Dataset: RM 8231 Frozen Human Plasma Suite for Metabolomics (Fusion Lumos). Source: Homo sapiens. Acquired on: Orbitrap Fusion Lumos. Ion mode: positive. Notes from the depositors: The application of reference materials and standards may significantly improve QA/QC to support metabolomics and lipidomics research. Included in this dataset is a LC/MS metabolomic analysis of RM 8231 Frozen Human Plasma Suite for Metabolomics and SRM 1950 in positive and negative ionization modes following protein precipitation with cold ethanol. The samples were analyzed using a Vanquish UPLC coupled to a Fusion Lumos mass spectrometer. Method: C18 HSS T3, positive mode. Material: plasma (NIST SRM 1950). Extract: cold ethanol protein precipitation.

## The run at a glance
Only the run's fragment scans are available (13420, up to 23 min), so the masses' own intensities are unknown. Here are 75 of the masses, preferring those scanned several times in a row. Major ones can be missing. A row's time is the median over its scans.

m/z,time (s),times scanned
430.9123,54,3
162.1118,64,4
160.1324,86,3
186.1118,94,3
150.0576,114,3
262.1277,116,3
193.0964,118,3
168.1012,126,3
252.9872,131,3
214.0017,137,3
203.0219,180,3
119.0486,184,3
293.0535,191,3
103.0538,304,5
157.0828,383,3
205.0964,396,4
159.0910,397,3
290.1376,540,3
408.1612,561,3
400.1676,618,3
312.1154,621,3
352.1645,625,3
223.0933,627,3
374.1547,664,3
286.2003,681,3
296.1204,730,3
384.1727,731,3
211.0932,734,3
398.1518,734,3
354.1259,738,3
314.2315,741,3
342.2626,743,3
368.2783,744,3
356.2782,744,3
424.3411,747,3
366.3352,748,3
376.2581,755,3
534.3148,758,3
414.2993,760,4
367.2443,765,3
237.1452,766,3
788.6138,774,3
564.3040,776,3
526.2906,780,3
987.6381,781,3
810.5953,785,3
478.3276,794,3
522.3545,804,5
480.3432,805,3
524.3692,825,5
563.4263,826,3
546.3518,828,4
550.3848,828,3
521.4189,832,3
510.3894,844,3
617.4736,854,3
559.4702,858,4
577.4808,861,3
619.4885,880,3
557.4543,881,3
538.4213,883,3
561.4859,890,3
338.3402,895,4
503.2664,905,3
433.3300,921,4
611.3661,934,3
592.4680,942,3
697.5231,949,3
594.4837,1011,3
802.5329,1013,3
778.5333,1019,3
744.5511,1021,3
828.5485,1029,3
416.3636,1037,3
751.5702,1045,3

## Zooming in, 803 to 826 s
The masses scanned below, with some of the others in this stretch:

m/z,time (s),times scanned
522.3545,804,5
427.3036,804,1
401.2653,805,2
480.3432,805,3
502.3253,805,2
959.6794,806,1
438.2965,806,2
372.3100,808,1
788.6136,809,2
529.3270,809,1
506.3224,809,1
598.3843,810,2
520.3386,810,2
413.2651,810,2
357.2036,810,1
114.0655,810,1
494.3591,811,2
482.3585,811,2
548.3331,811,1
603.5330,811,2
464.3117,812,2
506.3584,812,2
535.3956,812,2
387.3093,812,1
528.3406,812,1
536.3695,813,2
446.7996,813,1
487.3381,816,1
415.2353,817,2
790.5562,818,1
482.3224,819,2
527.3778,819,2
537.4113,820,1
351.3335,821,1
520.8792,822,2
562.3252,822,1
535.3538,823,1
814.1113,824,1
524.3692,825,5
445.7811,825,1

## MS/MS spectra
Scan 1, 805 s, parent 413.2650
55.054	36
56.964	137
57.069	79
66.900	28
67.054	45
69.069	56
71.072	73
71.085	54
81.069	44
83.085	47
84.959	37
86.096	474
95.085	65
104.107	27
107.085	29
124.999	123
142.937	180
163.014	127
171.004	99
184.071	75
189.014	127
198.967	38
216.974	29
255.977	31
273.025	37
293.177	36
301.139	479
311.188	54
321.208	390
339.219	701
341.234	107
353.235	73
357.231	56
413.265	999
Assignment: By mass alone: 95.085 C7H11+, 86.096 C5H12N+, 83.085 C6H11+, 81.069 C6H9+, 71.085 C5H11+, 69.069 C5H9+, 67.054 C5H7+, 57.069 C4H9+, 55.054 C4H7+.

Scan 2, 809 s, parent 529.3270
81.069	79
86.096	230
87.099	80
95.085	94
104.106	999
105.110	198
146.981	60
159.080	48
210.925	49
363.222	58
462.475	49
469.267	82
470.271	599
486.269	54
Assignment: By mass alone: 104.106 C5H14NO+, 95.085 C7H11+, 86.096 C5H12N+, 81.069 C6H9+.

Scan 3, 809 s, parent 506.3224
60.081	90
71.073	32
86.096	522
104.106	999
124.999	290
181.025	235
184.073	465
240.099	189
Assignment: LPC 17:2, C25H48NO7P, [M+H]+; lysophosphatidylcholine by its class-specific fragments.
Peaks: 60.081 C3H10N+; 86.096 C5H12N+; 104.106 C5H14NO+; 124.999 C2H6O4P+; 181.025 C5H10O5P+; 184.073 C5H15NO4P+; 240.099 C8H19NO5P+

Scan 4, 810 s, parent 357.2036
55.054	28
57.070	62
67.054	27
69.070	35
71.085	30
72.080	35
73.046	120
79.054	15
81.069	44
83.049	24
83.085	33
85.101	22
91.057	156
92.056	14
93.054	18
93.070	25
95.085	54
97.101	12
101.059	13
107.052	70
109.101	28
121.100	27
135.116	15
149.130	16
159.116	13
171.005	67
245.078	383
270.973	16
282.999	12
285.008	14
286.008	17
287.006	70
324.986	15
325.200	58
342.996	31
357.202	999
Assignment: By mass alone: 121.100 C9H13+, 109.101 C8H13+, 95.085 C7H11+, 93.070 C7H9+, 85.101 C6H13+, 83.085 C6H11+, 83.049 C5H7O+, 81.069 C6H9+, 72.080 C4H10N+, 71.085 C5H11+, 69.070 C5H9+, 67.054 C5H7+, 57.070 C4H9+, 55.054 C4H7+.

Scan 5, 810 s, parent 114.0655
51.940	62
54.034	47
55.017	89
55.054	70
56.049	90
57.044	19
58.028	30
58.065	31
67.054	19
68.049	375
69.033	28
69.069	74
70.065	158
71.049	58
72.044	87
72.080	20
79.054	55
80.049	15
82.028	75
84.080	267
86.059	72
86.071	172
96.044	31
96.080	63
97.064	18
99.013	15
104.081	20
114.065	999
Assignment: Ion C4H8N3O+, likely [M+H]+ of C4H7N3O; structure open.

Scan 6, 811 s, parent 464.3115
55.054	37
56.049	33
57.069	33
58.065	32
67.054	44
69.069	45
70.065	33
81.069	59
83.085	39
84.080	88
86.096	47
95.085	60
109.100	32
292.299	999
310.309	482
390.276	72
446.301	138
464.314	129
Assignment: Ion C23H47NO6P+, likely [M+H]+ of C23H46NO6P; structure open. Likely class: Glycerophospholipids.
Peaks: 67.054 C5H7+; 69.069 C5H9+; 81.069 C6H9+; 84.080 C5H10N+; 86.096 C5H12N+; 95.085 C7H11+; 292.299 C20H38N+; 310.309 C20H40NO+; 446.301 C23H45NO5P+ loss of H2O; 464.314 C23H47NO6P+ (precursor)
Chance of each structure for C23H46NO6P [M+H]+: 13% CCCCCC=CCC=CCCCCCCCCNCCOP(=O)(O)OCC(O)CO (in silico); 87% something else

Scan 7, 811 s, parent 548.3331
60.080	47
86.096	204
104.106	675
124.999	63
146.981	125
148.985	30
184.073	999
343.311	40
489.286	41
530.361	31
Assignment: The ion is C27H51NO8P+.
Peaks: 60.080 C3H10N+; 86.096 C5H12N+; 104.106 C5H14NO+; 124.999 C2H6O4P+; 184.073 C5H15NO4P+

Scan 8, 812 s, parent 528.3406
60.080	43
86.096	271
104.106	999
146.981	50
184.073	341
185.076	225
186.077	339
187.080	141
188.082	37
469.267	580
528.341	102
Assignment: Tentatively the lipid LPC O-18:2 (C26H52NO6P, [M+Na]+).
Peaks: 60.080 C3H10N+; 86.096 C5H12N+; 104.106 C5H14NO+; 146.981 C2H5NaO4P+; 469.267 C23H43NaO6P+ loss of C3H9N; 528.341 C26H52NNaO6P+ (precursor)

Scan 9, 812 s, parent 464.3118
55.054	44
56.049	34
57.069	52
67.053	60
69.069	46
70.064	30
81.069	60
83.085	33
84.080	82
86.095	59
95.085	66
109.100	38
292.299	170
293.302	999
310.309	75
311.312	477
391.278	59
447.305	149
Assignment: The ion is C23H47NO6P+. Some main peaks are unassigned, so the spectrum may be mixed.

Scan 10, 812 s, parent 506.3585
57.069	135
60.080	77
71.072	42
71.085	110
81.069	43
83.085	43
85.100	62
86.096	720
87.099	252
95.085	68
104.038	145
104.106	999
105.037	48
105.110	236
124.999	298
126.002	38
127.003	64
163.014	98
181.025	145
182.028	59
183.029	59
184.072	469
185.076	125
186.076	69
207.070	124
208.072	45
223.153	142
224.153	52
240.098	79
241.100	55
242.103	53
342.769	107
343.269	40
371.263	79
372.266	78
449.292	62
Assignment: Appears at about the same time as scan 8, and together they fit one molecule, C26H52NO6P, as [M+Na]+ there and [M+H]+ here. Probably LPC O-18:2, C26H52NO6P, as [M+H]+.
Peaks: 57.069 C4H9+; 60.080 C3H10N+; 71.085 C5H11+; 81.069 C6H9+; 83.085 C6H11+; 85.100 C6H13+; 86.096 C5H12N+; 95.085 C7H11+; 104.106 C5H14NO+; 124.999 C2H6O4P+; 163.014 C5H8O4P+; 181.025 C5H10O5P+; 184.072 C5H15NO4P+; 240.098 C8H19NO5P+

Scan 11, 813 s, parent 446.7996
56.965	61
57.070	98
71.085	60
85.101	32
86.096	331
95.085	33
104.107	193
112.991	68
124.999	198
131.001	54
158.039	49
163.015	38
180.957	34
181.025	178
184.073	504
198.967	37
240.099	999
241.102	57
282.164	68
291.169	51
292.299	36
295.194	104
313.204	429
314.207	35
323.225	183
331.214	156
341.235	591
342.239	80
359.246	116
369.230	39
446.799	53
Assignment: By mass alone: 104.107 C5H14NO+, 86.096 C5H12N+, 71.085 C5H11+, 57.070 C4H9+.

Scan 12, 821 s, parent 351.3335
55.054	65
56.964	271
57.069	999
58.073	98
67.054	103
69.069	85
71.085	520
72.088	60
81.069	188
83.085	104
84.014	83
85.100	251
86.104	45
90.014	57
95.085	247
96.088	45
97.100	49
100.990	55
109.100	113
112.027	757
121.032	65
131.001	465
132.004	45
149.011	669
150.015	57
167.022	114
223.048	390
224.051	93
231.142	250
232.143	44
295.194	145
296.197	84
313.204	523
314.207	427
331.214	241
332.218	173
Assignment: By mass alone: 109.100 C8H13+, 95.085 C7H11+, 85.100 C6H13+, 83.085 C6H11+, 81.069 C6H9+, 71.085 C5H11+, 69.069 C5H9+, 67.054 C5H7+, 57.069 C4H9+, 55.054 C4H7+.

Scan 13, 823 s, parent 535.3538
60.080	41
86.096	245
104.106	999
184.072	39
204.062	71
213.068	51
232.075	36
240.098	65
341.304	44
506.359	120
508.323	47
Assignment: By mass alone: 104.106 C5H14NO+, 86.096 C5H12N+.

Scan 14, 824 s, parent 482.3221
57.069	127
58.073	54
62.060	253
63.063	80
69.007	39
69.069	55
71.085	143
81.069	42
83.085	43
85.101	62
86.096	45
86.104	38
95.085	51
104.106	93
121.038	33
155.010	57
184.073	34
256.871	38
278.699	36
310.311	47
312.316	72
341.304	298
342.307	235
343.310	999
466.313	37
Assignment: [M+H]+ of C23H48NO7P; a weak lead is CCCCCCCCCCCCCC(=O)OC(COCCCC)COP(=O)(O)OCCN or something close to it. Likely class: Glycerophospholipids.
Peaks: 57.069 C4H9+; 62.060 C2H8NO+; 69.069 C5H9+; 71.085 C5H11+; 81.069 C6H9+; 83.085 C6H11+; 85.101 C6H13+; 86.096 C5H12N+; 95.085 C7H11+; 104.106 C5H14NO+; 155.010 C3H8O5P+

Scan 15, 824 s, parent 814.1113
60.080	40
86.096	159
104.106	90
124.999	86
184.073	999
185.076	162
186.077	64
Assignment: By mass alone: 104.106 C5H14NO+, 86.096 C5H12N+.

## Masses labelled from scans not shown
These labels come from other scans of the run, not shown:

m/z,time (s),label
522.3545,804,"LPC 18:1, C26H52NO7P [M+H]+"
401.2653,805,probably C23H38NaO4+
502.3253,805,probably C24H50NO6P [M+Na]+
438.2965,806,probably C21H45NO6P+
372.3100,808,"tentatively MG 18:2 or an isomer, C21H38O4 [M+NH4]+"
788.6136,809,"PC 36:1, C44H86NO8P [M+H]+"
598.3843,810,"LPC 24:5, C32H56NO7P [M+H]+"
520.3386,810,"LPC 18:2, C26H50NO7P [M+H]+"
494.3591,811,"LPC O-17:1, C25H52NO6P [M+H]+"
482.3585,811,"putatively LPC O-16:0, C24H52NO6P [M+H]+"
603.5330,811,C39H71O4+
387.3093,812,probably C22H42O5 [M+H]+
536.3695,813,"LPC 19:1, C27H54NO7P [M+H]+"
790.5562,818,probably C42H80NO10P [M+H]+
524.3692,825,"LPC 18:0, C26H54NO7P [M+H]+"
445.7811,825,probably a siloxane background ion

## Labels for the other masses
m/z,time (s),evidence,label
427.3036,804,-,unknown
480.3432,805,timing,probably [M+H]+ of the molecule that gives 502.3253 (C24H50NO6P)
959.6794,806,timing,probably [2M+H]+ of the molecule that gives 502.3253 (C24H50NO6P)
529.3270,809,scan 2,unknown
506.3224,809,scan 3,"LPC 17:2, C25H48NO7P [M+H]+"
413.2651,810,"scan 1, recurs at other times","unknown (perhaps background, or a peak's tail)"
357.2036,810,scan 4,unknown
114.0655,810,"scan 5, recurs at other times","probably C4H7N3O [M+H]+ (perhaps background, or a peak's tail)"
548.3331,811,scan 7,C27H51NO8P+
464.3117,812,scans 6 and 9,probably C23H46NO6P [M+H]+
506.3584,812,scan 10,"likely LPC O-18:2, C26H52NO6P [M+H]+"
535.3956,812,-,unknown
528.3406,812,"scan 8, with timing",probably [M+Na]+ of the molecule that gives 506.3584 (likely LPC O-18:2)
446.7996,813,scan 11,unknown
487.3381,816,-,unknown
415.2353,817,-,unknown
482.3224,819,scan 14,"tentatively CCCCCCCCCCCCCC(=O)OC(COCCCC)COP(=O)(O)OCCN or an isomer, C23H48NO7P [M+H]+"
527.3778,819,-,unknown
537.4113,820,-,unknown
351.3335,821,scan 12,unknown
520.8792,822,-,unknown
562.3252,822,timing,probably [M+K]+ of the molecule that gives 524.3692 (LPC 18:0)
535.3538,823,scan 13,unknown
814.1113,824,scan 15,unknown

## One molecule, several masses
- At 805 s, 3 masses probably come from one molecule, C24H50NO6P: 502.3253 [M+Na]+, 480.3432 [M+H]+ and 959.6794 [2M+H]+.
- At 812 s, 2 masses probably come from one molecule, likely LPC O-18:2 (C26H52NO6P): 506.3584 [M+H]+ and 528.3406 [M+Na]+.
- At 825 s, 2 masses probably come from one molecule, LPC 18:0 (C26H54NO7P): 524.3692 [M+H]+ and 562.3252 [M+K]+.